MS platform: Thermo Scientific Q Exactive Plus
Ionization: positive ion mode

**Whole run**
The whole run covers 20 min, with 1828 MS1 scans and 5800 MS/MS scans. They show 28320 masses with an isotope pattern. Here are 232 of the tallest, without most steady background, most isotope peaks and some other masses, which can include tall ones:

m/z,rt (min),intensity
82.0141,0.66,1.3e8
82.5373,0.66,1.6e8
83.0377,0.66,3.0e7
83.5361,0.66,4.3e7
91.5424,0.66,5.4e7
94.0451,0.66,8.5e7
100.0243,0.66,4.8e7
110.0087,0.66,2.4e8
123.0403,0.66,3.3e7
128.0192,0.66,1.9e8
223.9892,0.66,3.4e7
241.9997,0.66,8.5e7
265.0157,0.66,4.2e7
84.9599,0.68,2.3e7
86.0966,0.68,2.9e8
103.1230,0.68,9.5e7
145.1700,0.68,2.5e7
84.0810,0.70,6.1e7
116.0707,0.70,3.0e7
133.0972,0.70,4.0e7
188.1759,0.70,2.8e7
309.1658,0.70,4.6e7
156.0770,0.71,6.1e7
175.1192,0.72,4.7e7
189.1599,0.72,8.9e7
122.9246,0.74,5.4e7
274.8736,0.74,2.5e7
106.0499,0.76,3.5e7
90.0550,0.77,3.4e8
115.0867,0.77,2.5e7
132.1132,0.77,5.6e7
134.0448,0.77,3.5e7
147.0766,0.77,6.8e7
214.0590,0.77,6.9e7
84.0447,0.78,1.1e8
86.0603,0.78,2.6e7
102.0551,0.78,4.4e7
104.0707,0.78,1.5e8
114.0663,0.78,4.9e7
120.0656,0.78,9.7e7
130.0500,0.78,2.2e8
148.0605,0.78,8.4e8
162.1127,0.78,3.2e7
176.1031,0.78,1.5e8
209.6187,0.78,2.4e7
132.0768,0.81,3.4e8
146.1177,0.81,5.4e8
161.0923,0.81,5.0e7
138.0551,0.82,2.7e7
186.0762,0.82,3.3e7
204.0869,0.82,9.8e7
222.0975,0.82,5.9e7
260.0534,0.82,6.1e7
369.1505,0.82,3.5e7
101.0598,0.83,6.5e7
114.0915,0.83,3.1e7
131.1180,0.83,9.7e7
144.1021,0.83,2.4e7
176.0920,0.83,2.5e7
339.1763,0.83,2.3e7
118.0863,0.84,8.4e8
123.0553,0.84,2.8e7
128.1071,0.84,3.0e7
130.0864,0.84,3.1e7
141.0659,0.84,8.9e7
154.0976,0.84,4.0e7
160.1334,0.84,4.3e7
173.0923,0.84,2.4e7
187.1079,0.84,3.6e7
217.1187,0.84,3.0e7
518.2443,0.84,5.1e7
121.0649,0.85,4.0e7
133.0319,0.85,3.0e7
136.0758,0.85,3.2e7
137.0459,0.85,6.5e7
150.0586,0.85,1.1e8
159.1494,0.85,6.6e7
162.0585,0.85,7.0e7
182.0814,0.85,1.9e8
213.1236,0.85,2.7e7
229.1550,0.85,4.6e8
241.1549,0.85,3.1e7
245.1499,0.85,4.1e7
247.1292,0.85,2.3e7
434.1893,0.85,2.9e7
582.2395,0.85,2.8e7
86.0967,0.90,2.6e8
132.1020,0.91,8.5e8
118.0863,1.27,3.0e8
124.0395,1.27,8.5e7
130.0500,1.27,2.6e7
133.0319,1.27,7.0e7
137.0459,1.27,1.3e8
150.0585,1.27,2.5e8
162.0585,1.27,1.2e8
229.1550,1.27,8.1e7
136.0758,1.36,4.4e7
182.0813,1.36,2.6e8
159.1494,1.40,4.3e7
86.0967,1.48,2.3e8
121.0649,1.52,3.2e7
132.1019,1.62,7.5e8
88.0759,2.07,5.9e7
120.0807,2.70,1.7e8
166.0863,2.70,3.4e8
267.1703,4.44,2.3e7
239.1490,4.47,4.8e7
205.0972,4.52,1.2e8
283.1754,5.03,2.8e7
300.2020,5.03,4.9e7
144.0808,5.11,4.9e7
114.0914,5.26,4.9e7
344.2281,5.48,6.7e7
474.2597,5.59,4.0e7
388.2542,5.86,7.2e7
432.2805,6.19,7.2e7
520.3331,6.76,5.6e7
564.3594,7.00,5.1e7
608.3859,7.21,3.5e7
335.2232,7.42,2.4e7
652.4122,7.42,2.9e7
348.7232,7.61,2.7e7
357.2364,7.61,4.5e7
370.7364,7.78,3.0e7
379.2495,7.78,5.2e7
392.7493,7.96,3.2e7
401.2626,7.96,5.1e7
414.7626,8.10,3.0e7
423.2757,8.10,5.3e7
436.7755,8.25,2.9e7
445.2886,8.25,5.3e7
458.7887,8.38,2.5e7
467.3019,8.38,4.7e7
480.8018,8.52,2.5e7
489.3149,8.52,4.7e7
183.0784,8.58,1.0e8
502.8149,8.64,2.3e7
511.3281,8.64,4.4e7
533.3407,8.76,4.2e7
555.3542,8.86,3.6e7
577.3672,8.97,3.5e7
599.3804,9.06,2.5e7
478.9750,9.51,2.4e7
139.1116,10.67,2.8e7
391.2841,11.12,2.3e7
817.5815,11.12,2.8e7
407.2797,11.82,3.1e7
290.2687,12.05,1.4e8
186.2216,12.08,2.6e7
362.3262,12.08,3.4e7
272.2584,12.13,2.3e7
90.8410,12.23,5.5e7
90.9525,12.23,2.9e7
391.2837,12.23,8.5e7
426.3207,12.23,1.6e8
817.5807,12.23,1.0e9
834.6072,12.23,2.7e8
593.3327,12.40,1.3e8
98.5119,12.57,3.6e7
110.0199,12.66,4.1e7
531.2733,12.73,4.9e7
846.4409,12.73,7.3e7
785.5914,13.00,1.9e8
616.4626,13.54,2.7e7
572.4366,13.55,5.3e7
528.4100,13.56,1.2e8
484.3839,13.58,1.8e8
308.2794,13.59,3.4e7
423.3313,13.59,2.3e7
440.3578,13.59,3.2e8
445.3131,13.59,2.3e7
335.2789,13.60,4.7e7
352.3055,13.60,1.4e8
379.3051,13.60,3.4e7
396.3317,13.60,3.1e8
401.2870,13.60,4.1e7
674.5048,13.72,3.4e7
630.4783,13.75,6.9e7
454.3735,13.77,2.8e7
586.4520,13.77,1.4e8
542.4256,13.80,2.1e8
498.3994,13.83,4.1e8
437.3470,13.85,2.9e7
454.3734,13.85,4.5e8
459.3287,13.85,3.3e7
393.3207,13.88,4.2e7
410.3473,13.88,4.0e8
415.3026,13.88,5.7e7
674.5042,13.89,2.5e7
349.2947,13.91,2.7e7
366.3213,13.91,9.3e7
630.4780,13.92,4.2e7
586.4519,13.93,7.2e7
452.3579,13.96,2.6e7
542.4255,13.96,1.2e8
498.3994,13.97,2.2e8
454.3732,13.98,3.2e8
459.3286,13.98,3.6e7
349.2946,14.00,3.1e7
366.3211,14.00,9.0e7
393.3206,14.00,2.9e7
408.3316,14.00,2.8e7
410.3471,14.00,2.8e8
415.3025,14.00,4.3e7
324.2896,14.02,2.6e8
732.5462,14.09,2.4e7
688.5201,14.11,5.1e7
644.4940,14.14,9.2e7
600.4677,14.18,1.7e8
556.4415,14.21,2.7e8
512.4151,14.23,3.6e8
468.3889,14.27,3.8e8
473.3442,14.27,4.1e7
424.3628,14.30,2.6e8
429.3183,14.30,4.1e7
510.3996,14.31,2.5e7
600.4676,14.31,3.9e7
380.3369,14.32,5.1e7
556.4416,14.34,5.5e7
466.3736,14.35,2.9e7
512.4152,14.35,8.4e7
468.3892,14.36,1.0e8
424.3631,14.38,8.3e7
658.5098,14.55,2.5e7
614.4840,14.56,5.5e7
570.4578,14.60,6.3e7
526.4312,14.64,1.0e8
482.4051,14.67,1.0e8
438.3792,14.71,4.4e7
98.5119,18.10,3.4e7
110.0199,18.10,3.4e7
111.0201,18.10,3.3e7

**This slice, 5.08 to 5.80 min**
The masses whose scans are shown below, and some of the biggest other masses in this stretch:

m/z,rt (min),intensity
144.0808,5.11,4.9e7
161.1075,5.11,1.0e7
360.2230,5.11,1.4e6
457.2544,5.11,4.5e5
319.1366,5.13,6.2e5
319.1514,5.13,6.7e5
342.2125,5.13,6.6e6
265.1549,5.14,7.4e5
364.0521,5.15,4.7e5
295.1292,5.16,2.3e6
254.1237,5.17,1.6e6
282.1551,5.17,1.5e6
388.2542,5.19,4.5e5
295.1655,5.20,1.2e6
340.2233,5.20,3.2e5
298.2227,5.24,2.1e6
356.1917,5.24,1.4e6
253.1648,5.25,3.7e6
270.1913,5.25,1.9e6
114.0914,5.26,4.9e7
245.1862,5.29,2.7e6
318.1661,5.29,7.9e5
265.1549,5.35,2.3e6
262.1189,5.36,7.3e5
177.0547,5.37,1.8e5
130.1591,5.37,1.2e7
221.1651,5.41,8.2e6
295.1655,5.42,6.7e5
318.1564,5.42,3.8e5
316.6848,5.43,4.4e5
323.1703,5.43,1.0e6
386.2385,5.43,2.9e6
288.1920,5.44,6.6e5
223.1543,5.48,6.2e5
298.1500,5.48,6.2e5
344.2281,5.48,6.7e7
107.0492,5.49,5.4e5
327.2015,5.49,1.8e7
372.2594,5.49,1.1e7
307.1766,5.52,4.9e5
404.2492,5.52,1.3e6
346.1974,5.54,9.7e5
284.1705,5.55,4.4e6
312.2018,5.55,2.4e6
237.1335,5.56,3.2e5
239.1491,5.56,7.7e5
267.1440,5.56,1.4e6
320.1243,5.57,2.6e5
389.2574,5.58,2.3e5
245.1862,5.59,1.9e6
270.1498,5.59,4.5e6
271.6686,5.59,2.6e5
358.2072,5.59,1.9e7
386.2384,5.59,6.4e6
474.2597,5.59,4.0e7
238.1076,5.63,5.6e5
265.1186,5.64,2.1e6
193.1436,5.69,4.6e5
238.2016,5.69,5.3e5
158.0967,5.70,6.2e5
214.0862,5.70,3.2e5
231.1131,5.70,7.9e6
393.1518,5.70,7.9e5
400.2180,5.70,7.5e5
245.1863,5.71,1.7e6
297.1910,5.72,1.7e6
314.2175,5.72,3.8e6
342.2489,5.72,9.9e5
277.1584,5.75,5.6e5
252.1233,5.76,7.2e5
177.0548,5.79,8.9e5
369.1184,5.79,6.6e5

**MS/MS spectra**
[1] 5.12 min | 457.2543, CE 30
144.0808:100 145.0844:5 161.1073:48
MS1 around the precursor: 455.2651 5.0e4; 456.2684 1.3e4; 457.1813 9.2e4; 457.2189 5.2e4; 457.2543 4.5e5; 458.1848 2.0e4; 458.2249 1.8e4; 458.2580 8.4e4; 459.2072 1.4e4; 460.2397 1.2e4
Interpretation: By mass alone: 161.1073 C10H13N2+, 144.0808 C10H10N+.

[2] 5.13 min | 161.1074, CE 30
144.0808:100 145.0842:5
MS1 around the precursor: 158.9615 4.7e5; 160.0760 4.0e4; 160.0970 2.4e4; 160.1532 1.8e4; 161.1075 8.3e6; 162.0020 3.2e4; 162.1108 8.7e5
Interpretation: Likely formula C10H12N2 ([M+H]+, ion C10H13N2+). Estimated probability 0.97. Likely class: Indoles and derivatives.
Peak formulas, by exact mass: 144.0808 = C10H10N+ (loss of NH3)
Candidates for C10H12N2 [M+H]+, with the chance of each: 0.20 Tryptamine, NCCc1c[nH]c2ccccc12; 0.80 not listed

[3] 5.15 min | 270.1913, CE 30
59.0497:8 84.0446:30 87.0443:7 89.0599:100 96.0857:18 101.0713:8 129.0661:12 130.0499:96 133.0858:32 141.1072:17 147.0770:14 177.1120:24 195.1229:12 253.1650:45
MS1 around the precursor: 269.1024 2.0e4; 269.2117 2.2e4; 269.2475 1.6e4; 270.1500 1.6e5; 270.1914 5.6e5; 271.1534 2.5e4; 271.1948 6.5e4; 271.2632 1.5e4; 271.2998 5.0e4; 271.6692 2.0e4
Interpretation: Ion formula C11H28NO6+; adduct and structure open. Estimated probability 0.97. Likely class: Organooxygen compounds.
Peak formulas, by exact mass: 59.0497 = C3H7O+; 87.0443 = C4H7O2+; 89.0599 = C4H9O2+; 177.1120 = C8H17O4+; 195.1229 = C8H19O5+ (loss of C3H9NO); 253.1650 = C11H25O6+ (loss of NH3)

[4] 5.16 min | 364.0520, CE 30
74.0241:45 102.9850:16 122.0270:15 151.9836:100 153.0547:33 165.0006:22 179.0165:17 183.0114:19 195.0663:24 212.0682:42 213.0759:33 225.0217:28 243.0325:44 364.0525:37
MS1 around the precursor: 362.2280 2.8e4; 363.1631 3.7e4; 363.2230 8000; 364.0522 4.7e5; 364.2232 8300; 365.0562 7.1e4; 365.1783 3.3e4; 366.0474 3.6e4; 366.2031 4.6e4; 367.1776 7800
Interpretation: Likely formula C13H17NO7S2 ([M+H]+, ion C13H18NO7S2+). Estimated probability 0.87.
Peak formulas, by exact mass: 74.0241 = C2H4NO2+; 102.9850 = C3H3O2S+; 122.0270 = C3H8NO2S+; 153.0547 = C8H9O3+; 165.0006 = C8H5O2S+; 179.0165 = C9H7O2S+; 183.0114 = C8H7O3S+; 195.0663 = C10H11O4+; 225.0217 = C10H9O4S+; 243.0325 = C10H11O5S+; 364.0525 = precursor

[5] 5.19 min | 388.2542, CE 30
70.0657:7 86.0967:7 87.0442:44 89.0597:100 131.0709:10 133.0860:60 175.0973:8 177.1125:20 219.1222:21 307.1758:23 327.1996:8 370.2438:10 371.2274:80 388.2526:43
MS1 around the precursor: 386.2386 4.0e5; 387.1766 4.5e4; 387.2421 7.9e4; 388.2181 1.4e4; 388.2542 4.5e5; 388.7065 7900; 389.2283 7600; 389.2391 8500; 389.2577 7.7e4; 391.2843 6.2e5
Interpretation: [M+NH4]+ of C16H34O9, probably Octaethylene glycol, OCCOCCOCCOCCOCCOCCOCCOCCO. Estimated probability 0.87. Likely class: Organooxygen compounds.
Peak formulas, by exact mass: 87.0442 = C4H7O2+; 89.0597 = C4H9O2+; 131.0709 = C6H11O3+; 175.0973 = C8H15O4+; 177.1125 = C8H17O4+; 307.1758 = C14H27O7+; 370.2438 = C16H36NO8+ (loss of H2O); 371.2274 = C16H35O9+ (loss of NH3); 388.2526 = precursor
Candidates for C16H34O9 [M+NH4]+, with the chance of each: 0.87 Octaethylene glycol, OCCOCCOCCOCCOCCOCCOCCOCCO; 0.13 not listed

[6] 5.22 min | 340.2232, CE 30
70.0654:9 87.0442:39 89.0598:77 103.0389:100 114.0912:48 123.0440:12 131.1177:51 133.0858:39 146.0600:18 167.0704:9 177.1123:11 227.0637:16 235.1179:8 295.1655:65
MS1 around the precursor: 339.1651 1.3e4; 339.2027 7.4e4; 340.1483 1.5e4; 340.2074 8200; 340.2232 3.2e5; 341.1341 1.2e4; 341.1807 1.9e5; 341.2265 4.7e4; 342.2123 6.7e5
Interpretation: Candidate ion formulas, none certain: C17H30N3O4+, score 0.71. If right, neutral C17H29N3O4, [M+H]+. Under C17H30N3O4+: assigned ions: 295.1655 C15H23N2O4+, 167.0704 C9H11O3+, 146.0600 C9H8NO+, 131.1177 C6H15N2O+, 123.0440 C7H7O2+, 114.0912 C6H12NO+, 103.0389 C4H7O3+, 87.0442 C4H7O2+, 70.0654 C4H8N+. Losses from the precursor: C2H7N to 295.1655.

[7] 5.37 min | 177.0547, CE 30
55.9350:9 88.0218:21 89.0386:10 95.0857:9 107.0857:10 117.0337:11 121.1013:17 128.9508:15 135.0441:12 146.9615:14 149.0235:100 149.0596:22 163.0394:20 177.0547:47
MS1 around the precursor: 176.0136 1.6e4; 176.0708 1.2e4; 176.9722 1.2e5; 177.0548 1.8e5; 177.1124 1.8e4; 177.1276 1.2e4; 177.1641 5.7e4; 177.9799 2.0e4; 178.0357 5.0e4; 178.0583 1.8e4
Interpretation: Ion formula C10H9O3+; adduct and structure open. Estimated probability 0.99.
Peak formulas, by exact mass: 89.0386 = C7H5+ (loss of C3H4O3); 117.0337 = C8H5O+ (loss of C2H4O2); 135.0441 = C8H7O2+ (loss of C2H2O); 149.0235 = C8H5O3+ (loss of C2H4); 149.0596 = C9H9O2+ (loss of CO); 163.0394 = C9H7O3+ (loss of CH2); 177.0547 = precursor
Candidates for C10H10O4 [M+H-H2O]+, with the chance of each: 0.07 IsoFerulic acid, COc1ccc(C=CC(=O)O)cc1O; 0.06 Monoethyl phthalate, CCOC(=O)c1ccccc1C(=O)O; 0.05 Methyl caffeate, COC(=O)C=Cc1ccc(O)c(O)c1; 0.82 not listed

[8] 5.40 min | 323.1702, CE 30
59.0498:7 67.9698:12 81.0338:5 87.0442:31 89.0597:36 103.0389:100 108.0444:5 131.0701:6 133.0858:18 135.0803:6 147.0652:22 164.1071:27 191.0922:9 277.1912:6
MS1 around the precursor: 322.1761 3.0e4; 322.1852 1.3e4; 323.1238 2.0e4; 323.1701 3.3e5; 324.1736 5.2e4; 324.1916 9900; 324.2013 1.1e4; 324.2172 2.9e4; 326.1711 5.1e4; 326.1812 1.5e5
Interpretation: Ion formula C14H27O8+; adduct and structure open. Estimated probability 1.00.
Peak formulas, by exact mass: 59.0498 = C3H7O+; 81.0338 = C5H5O+; 87.0442 = C4H7O2+; 89.0597 = C4H9O2+; 103.0389 = C4H7O3+; 131.0701 = C6H11O3+; 135.0803 = C9H11O+; 147.0652 = C6H11O4+; 191.0922 = C8H15O5+
Candidates for C14H26O8 [M+H]+, with the chance of each: 0.43 1,4,7,10,13,16,19-heptaoxacyclohenicosan-2-one, O=C1COCCOCCOCCOCCOCCOCCO1; 0.57 not listed

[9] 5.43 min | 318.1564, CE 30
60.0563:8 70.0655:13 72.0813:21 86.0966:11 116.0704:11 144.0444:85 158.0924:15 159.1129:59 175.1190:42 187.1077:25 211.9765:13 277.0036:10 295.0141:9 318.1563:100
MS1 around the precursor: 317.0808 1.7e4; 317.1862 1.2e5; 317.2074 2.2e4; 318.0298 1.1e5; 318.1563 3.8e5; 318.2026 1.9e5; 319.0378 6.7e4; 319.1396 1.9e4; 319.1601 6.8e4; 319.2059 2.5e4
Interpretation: Ion formula C14H24NO7+; adduct and structure open. This scan alone may not settle the call.

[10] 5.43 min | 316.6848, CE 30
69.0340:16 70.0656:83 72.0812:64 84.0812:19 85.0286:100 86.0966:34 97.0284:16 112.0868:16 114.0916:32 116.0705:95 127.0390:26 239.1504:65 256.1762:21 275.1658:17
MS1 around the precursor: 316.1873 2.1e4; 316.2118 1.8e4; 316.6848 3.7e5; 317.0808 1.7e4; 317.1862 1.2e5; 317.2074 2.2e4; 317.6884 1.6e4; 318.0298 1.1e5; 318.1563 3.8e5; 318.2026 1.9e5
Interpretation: By mass alone: 116.0705 C5H10NO2+, 114.0916 C6H12NO+, 112.0868 C5H10N3+, 97.0284 C5H5O2+, 86.0966 C5H12N+, 85.0286 C4H5O2+, 84.0812 C5H10N+, 72.0812 C4H10N+, 70.0656 C4H8N+, 69.0340 C4H5O+.

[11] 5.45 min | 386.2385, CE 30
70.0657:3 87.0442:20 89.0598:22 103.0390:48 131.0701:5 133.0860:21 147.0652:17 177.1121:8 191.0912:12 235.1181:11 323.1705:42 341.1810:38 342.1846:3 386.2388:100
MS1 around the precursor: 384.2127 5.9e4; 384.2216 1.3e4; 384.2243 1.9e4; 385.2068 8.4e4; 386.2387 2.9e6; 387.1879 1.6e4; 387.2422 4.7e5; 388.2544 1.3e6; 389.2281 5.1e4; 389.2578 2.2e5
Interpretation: Likely formula C16H32O9 ([M+NH4]+, ion C16H36NO9+). Estimated probability 0.95.
Peak formulas, by exact mass: 87.0442 = C4H7O2+; 89.0598 = C4H9O2+; 103.0390 = C4H7O3+; 131.0701 = C6H11O3+; 147.0652 = C6H11O4+; 177.1121 = C8H17O4+; 191.0912 = C8H15O5+; 323.1705 = C14H27O8+; 341.1810 = C14H29O9+ (loss of C2H7N); 386.2388 = precursor
Candidates for C16H32O9 [M+NH4]+, with the chance of each: 0.14 CCOC(=O)COCCOCCOCCOCCOCCOCCO; 0.86 not listed

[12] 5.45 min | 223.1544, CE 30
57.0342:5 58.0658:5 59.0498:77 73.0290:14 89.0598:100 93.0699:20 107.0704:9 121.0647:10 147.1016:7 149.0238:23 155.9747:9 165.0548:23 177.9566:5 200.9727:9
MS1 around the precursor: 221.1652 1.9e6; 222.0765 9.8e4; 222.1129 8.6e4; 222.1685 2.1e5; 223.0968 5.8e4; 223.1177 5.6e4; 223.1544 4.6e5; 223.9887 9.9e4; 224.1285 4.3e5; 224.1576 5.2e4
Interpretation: Likely formula C10H22O5 ([M+H]+, ion C10H23O5+). Estimated probability 0.96.
Peak formulas, by exact mass: 57.0342 = C3H5O+; 59.0498 = C3H7O+; 73.0290 = C3H5O2+; 89.0598 = C4H9O2+; 93.0699 = C7H9+; 107.0704 = C4H11O3+; 121.0647 = C8H9O+; 147.1016 = C7H15O3+ (loss of C3H8O2)
Candidates for C10H22O5 [M+H]+, with the chance of each: 0.13 CC(O)COC(C)COCCOCCO (in silico); 0.04 2-[2-[2-(2-hydroxyethoxy)ethoxy]propoxy]propan-1-ol, CC(CO)OCC(C)OCCOCCO; 0.04 Tetraglyme, COCCOCCOCCOCCOC; 0.79 not listed

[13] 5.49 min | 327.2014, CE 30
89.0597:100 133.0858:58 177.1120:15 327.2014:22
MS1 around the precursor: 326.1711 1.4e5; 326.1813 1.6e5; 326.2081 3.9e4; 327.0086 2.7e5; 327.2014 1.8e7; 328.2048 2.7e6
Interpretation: Ion formula C14H31O8+; adduct and structure open. Estimated probability 1.00.
Peak formulas, by exact mass: 89.0597 = C4H9O2+; 177.1120 = C8H17O4+; 327.2014 = precursor

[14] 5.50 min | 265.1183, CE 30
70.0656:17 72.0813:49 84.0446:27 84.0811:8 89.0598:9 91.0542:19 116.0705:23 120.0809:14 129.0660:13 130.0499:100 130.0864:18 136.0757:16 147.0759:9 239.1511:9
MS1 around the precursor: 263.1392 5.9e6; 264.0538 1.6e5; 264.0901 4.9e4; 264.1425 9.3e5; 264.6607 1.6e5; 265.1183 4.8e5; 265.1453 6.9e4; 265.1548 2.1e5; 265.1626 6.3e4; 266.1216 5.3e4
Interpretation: Best structure, with high confidence: Phenylacetylglutamine, NC(=O)CCC(NC(=O)Cc1ccccc1)C(=O)O (C13H16N2O4, [M+H]+). Estimated probability 0.91. Likely class: Carboxylic acids and derivatives.
Peak formulas, by exact mass: 70.0656 = C4H8N+; 72.0813 = C4H10N+; 84.0446 = C4H6NO+; 84.0811 = C5H10N+; 89.0598 = C4H9O2+; 91.0542 = C7H7+ benzyl/tropylium; 116.0705 = C5H10NO2+; 120.0809 = C8H10N+; 129.0660 = C5H9N2O2+; 130.0499 = C5H8NO3+; 130.0864 = C6H12NO2+; 136.0757 = C8H10NO+; 147.0759 = C5H11N2O3+
Candidates for C13H16N2O4 [M+H]+, with the chance of each: 0.91 Phenylacetylglutamine, NC(=O)CCC(NC(=O)Cc1ccccc1)C(=O)O; 0.09 not listed

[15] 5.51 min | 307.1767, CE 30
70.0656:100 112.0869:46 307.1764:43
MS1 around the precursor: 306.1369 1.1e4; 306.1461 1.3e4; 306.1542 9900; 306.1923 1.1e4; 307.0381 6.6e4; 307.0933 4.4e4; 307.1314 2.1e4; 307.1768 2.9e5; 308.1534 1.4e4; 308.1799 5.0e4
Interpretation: Candidate ion formulas, none certain: C15H23N4O3+, score 0.89. If right, neutral C15H22N4O3, [M+H]+. Under C15H23N4O3+: fragments: 112.0869 C5H10N3+, 70.0656 C4H8N+.

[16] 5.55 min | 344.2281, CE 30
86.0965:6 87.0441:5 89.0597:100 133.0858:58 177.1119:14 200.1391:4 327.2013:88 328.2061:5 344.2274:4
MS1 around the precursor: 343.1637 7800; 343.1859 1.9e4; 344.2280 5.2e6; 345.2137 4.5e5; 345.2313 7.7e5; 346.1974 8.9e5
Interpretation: Best structure, with high confidence: heptaethylene glycol, OCCOCCOCCOCCOCCOCCOCCO (C14H30O8, [M+NH4]+). Estimated probability 0.95.
Peak formulas, by exact mass: 87.0441 = C4H7O2+; 89.0597 = C4H9O2+; 177.1119 = C8H17O4+; 327.2013 = C14H31O8+ (loss of NH3); 344.2274 = precursor
Candidates for C14H30O8 [M+NH4]+, with the chance of each: 0.95 heptaethylene glycol, OCCOCCOCCOCCOCCOCCOCCO; 0.05 not listed

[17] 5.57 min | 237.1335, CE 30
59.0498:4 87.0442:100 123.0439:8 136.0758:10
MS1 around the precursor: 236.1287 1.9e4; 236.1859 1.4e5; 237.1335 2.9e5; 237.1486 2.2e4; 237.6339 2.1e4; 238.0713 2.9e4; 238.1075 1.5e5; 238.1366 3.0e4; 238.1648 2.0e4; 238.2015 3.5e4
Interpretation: Likely formula C10H20O6 ([M+H]+, ion C10H21O6+). Estimated probability 0.97.
Peak formulas, by exact mass: 59.0498 = C3H7O+; 87.0442 = C4H7O2+; 123.0439 = C7H7O2+

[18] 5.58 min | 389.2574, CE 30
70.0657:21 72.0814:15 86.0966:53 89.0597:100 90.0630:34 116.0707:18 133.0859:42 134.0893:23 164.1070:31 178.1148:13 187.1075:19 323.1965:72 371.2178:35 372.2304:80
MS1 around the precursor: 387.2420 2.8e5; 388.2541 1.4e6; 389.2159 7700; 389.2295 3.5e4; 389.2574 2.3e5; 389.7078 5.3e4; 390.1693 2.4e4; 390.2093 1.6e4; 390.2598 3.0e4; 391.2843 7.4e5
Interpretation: Ion formula C16H38NO9+; adduct and structure open. What was isolated is the M+1 isotope of that ion.

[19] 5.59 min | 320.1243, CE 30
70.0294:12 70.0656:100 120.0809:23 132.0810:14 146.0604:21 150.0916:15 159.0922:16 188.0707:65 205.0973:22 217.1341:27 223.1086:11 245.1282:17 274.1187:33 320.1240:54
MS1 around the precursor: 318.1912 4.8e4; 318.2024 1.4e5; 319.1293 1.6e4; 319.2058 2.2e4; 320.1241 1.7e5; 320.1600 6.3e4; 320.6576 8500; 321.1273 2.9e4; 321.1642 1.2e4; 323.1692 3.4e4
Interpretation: Likely formula C15H17N3O5 ([M+H]+, ion C15H18N3O5+). Estimated probability 0.88. Likely class: Carboxylic acids and derivatives.
Peak formulas, by exact mass: 70.0294 = C3H4NO+; 70.0656 = C4H8N+; 120.0809 = C8H10N+; 132.0810 = C9H10N+; 146.0604 = C9H8NO+; 150.0916 = C9H12NO+; 159.0922 = C10H11N2+; 188.0707 = C11H10NO2+; 205.0973 = C11H13N2O2+; 217.1341 = C13H17N2O+; 223.1086 = C11H15N2O3+ (loss of C4H3NO2); 245.1282 = C14H17N2O2+ (loss of CHNO3); 274.1187 = C14H16N3O3+ (loss of CH2O2); 320.1240 = precursor
Candidates for C15H17N3O5 [M+H]+, with the chance of each: 0.21 aspartyltryptophan, NC(CC(=O)O)C(=O)NC(Cc1c[nH]c2ccccc12)C(=O)O; 0.79 not listed

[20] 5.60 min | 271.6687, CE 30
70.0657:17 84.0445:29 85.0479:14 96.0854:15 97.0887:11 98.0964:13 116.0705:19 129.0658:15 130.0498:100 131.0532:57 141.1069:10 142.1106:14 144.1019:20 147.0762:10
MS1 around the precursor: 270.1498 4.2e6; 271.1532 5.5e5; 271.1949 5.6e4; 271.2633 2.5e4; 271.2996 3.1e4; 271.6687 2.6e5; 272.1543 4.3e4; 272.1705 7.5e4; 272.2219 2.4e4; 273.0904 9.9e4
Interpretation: By mass alone: 70.0657 C4H8N+. The spectrum may be mixed.

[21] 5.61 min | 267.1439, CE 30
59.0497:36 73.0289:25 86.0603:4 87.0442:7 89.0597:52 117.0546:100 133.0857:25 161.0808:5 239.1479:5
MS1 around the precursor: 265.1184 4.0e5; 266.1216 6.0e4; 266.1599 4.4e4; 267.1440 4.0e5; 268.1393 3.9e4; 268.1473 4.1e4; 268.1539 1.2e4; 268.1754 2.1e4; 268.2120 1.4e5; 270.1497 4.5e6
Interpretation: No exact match. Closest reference: 2,5,8,11,14-Pentaoxahexadecan-16-ol, COCCOCCOCCOCCOCCO ([M+H]+ 253.1646), shifted by +13.9793 (+O -H2). Formula C11H22O7, [M+H]+. The link is tentative.
Peak formulas, by exact mass: 59.0497 = C3H7O+; 73.0289 = C3H5O2+; 87.0442 = C4H7O2+; 89.0597 = C4H9O2+; 117.0546 = C5H9O3+; 161.0808 = C7H13O4+

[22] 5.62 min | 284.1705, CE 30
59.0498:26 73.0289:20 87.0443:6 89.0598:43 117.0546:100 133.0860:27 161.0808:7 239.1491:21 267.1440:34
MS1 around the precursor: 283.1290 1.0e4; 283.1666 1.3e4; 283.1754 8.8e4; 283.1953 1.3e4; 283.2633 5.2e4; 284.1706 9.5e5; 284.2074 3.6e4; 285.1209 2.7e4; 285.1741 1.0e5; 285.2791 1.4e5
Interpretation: Elutes with scan 21, and together they fit one molecule, C11H22O7, as [M+H]+ there and [M+NH4]+ here. That would make the ion C11H26NO7+.
Peak formulas, by exact mass: 59.0498 = C3H7O+; 73.0289 = C3H5O2+; 87.0443 = C4H7O2+; 89.0598 = C4H9O2+; 117.0546 = C5H9O3+; 239.1491 = C10H23O6+ (loss of CH3NO); 267.1440 = C11H23O7+ (loss of NH3)

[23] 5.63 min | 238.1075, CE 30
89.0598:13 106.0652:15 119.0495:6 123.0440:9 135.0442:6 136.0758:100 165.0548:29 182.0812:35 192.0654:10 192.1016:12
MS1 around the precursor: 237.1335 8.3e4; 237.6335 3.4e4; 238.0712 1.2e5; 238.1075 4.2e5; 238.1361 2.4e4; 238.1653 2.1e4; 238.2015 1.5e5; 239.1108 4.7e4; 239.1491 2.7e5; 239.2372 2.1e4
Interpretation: [M+H]+ of C12H15NO4; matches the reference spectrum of CCC(=O)NC(Cc1ccc(O)cc1)C(=O)O.
Peak formulas, by exact mass: 89.0598 = C4H9O2+; 119.0495 = C8H7O+; 123.0440 = C7H7O2+; 136.0758 = C8H10NO+ tyrosine immonium; 165.0548 = C9H9O3+ (loss of C3H7NO); 182.0812 = C9H12NO3+ (loss of C3H4O); 192.1016 = C11H14NO2+ (loss of CH2O2)

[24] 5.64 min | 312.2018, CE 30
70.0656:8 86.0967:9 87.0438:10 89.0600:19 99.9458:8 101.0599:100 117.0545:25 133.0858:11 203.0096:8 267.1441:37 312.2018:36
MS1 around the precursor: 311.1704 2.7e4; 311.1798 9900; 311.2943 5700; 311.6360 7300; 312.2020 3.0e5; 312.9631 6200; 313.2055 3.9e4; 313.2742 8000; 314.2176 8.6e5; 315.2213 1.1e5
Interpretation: Ion formula C13H30NO7+; adduct and structure open. Estimated probability 1.00.
Peak formulas, by exact mass: 87.0438 = C4H7O2+; 89.0600 = C4H9O2+; 101.0599 = C5H9O2+; 117.0545 = C5H9O3+; 267.1441 = C11H23O7+ (loss of C2H7N); 312.2018 = precursor

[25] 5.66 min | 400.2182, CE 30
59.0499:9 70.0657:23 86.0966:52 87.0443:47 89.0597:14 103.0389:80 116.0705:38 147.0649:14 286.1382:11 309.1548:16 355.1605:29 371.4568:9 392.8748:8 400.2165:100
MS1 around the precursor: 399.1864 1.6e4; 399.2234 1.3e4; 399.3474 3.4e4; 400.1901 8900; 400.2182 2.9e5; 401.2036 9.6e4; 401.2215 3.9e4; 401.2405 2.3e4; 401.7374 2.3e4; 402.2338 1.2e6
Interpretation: Ion formula probably C16H34NO10+. Estimated probability 0.75. Likely class: Carboxylic acids and derivatives.
Peak formulas, by exact mass: 59.0499 = C3H7O+; 87.0443 = C4H7O2+; 89.0597 = C4H9O2+; 103.0389 = C4H7O3+; 147.0649 = C6H11O4+; 309.1548 = C13H25O8+ (loss of C3H9NO2); 355.1605 = C14H27O10+ (loss of C2H7N); 400.2165 = precursor

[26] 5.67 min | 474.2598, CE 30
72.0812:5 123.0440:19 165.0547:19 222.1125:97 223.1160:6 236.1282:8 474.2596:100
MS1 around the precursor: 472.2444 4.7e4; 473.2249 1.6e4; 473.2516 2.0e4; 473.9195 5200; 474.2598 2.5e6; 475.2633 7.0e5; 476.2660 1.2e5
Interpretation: [M+H]+ of C25H35N3O6, probably Di-dihydrocaffeoyl spermidine, O=C(CCc1ccc(O)c(O)c1)NCCCCNCCCNC(=O)CCc1ccc(O)c(O)c1. Estimated probability 0.82.
Peak formulas, by exact mass: 72.0812 = C4H10N+; 123.0440 = C7H7O2+; 165.0547 = C9H9O3+; 222.1125 = C12H16NO3+; 236.1282 = C13H18NO3+; 474.2596 = precursor
Candidates for C25H35N3O6 [M+H]+, with the chance of each: 0.82 Di-dihydrocaffeoyl spermidine, O=C(CCc1ccc(O)c(O)c1)NCCCCNCCCNC(=O)CCc1ccc(O)c(O)c1; 0.06 NCCCCN(CCCNC(=O)CCc1ccc(O)c(O)c1)C(=O)CCc1ccc(O)c(O)c1; 0.03 NCCCNCCCCN(C(=O)CCc1ccc(O)c(O)c1)C(=O)CCc1ccc(O)c(O)c1; 0.03 NCCCN(CCCCNC(=O)CCc1ccc(O)c(O)c1)C(=O)CCc1ccc(O)c(O)c1; 0.06 not listed

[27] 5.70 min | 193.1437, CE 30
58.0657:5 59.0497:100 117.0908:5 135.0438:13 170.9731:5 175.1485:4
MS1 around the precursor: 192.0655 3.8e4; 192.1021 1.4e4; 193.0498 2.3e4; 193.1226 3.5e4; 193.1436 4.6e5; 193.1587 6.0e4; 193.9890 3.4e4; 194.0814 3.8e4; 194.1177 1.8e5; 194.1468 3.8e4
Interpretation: Likely formula C9H20O4 ([M+H]+, ion C9H21O4+). Estimated probability 0.98. Likely class: Organooxygen compounds.
Peak formulas, by exact mass: 59.0497 = C3H7O+; 117.0908 = C6H13O2+ (loss of C3H8O2)
Candidates for C9H20O4 [M+H]+, with the chance of each: 0.34 2-[2-(2-hydroxypropoxy)propoxy]propan-1-ol, CC(O)COC(C)COC(C)CO; 0.28 3-[3-(3-hydroxypropoxy)propoxy]propan-1-ol, OCCCOCCCOCCCO; 0.05 1-[2-(2-hydroxypropoxy)propoxy]propan-2-ol, CC(O)COCC(C)OCC(C)O; 0.33 not listed

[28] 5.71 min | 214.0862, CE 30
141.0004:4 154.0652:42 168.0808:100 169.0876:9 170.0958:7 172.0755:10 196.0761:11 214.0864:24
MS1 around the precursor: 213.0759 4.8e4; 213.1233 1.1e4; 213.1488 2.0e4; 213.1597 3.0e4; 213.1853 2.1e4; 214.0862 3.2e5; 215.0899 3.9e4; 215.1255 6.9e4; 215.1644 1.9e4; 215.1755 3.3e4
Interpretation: Ion formula C13H12NO2+; adduct and structure open. Estimated probability 1.00.
Peak formulas, by exact mass: 154.0652 = C11H8N+ (loss of C2H4O2); 168.0808 = C12H10N+ (loss of CH2O2); 170.0958 = C12H12N+ (loss of CO2); 172.0755 = C11H10NO+ (loss of C2H2O); 196.0761 = C13H10NO+ (loss of H2O); 214.0864 = precursor

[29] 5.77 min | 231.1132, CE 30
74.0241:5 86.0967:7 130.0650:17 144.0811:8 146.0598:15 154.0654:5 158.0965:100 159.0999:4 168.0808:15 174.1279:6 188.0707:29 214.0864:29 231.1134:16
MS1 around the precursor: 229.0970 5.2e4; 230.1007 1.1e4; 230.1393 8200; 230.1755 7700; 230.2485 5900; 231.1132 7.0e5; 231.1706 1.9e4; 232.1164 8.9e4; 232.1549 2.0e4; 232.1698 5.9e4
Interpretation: Level 2: Tetrahydroharman-3-carboxylic acid | C13H14N2O2 | [M+H]+ | OC(=O)C1Cc2c([nH]c3ccccc23)C(C)N1.
Peak formulas, by exact mass: 74.0241 = C2H4NO2+; 130.0650 = C9H8N+ indolylmethyl (quinolinium); 144.0811 = C10H10N+ (loss of C3H5NO2); 146.0598 = C9H8NO+ (loss of C4H7NO); 154.0654 = C11H8N+ (loss of C2H7NO2); 158.0965 = C11H12N+ (loss of C2H3NO2); 168.0808 = C12H10N+ (loss of CH5NO2); 188.0707 = C11H10NO2+ (loss of C2H5N); 214.0864 = C13H12NO2+ (loss of NH3); 231.1134 = precursor

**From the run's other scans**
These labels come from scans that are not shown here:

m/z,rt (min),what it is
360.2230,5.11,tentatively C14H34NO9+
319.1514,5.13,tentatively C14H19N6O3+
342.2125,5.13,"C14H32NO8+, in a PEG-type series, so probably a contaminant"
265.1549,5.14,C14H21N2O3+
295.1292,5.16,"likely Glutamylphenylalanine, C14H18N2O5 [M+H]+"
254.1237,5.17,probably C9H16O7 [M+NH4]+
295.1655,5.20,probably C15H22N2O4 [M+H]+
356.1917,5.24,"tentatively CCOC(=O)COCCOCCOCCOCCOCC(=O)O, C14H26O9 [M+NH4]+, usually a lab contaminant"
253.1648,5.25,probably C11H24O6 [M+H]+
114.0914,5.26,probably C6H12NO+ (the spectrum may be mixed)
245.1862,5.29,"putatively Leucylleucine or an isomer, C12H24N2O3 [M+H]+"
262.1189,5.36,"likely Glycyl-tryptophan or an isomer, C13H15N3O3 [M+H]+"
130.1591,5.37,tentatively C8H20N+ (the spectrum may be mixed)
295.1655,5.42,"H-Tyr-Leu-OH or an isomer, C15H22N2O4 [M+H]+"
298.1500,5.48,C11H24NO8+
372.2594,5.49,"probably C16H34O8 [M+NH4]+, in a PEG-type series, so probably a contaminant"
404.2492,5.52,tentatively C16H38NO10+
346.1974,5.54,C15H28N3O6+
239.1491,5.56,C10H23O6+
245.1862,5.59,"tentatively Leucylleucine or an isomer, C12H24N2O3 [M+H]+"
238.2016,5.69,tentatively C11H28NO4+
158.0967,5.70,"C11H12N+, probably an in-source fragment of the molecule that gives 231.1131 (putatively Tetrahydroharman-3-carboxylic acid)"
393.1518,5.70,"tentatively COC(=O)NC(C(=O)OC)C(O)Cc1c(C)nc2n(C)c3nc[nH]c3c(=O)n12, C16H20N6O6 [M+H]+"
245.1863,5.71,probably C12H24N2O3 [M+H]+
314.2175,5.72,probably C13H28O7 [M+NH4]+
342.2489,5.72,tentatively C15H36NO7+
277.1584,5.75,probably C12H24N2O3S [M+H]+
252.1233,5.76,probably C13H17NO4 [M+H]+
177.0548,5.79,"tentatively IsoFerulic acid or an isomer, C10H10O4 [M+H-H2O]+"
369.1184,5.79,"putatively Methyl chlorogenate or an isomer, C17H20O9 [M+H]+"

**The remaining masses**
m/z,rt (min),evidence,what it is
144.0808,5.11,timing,probably [M+H-NH3]+ of the molecule that gives 161.1075 (C10H12N2)
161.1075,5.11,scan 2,probably C10H12N2 [M+H]+
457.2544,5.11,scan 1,no label
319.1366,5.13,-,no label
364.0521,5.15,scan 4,probably C13H17NO7S2 [M+H]+
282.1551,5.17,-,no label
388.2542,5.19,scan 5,"likely Octaethylene glycol, C16H34O9 [M+NH4]+, usually a lab contaminant"
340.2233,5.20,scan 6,no label
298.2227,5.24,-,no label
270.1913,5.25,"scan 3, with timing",probably [M+NH4]+ of the molecule that gives 253.1648 (C11H24O6)
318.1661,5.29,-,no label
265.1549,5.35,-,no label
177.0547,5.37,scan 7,C10H9O3+
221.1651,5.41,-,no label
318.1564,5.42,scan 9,probably C14H24NO7+
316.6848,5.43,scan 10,no label
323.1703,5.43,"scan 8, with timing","C14H27O8+, probably an in-source fragment of the molecule that gives 386.2385 (C16H32O9), in a PEG-type series, so probably a contaminant"
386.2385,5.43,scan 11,"probably C16H32O9 [M+NH4]+, in a PEG-type series, so probably a contaminant"
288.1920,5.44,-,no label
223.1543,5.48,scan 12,probably C10H22O5 [M+H]+
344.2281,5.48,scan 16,"heptaethylene glycol, C14H30O8 [M+NH4]+, usually a lab contaminant"
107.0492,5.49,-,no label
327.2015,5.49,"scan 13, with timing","probably [M+H]+ of the molecule that gives 344.2281 (heptaethylene glycol), usually a lab contaminant"
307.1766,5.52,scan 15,no label
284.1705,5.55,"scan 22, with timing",probably [M+NH4]+ of the molecule that gives 267.1440 (C11H22O7)
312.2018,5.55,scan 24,C13H30NO7+
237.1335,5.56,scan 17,probably C10H20O6 [M+H]+
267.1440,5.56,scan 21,probably C11H22O7 [M+H]+
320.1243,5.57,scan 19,probably C15H17N3O5 [M+H]+
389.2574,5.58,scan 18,perhaps an isotope peak of C16H38NO9+
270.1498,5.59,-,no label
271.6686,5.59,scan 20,no label
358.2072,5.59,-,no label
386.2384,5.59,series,"probably a PEG-type polymer or detergent, one of a series 44.026 Da apart in neutral mass"
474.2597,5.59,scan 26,"likely Di-dihydrocaffeoyl spermidine, C25H35N3O6 [M+H]+"
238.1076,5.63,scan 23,"putatively CCC(=O)NC(Cc1ccc(O)cc1)C(=O)O, C12H15NO4 [M+H]+"
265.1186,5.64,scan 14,"Phenylacetylglutamine, C13H16N2O4 [M+H]+"
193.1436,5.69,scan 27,probably C9H20O4 [M+H]+
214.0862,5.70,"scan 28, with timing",probably [M+H-NH3]+ of the molecule that gives 231.1131 (putatively Tetrahydroharman-3-carboxylic acid)
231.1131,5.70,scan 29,"putatively Tetrahydroharman-3-carboxylic acid, C13H14N2O2 [M+H]+"
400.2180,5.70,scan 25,tentatively C16H34NO10+
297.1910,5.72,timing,probably [M+H]+ of the molecule that gives 314.2175 (C13H28O7)

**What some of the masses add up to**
- At 5.11 min, 2 masses probably come from one molecule, C10H12N2: 161.1075 [M+H]+ and 144.0808 [M+H-NH3]+.
- At 5.25 min, 2 masses probably come from one molecule, C11H24O6: 253.1648 [M+H]+ and 270.1913 [M+NH4]+.
- At 5.43 min, 2 masses probably come from one molecule, C16H32O9, in a PEG-type series, so probably a contaminant: 386.2385 [M+NH4]+ and 323.1703 fragment.
- At 5.48 min, 2 masses probably come from one molecule, heptaethylene glycol (C14H30O8), usually a lab contaminant: 344.2281 [M+NH4]+ and 327.2015 [M+H]+.
- At 5.56 min, 2 masses probably come from one molecule, C11H22O7: 267.1440 [M+H]+ and 284.1705 [M+NH4]+.
- At 5.70 min, 3 masses probably come from one molecule, putatively Tetrahydroharman-3-carboxylic acid (C13H14N2O2): 231.1131 [M+H]+, 214.0862 [M+H-NH3]+ and 158.0967 fragment.
- At 5.72 min, 2 masses probably come from one molecule, C13H28O7: 314.2175 [M+NH4]+ and 297.1910 [M+H]+.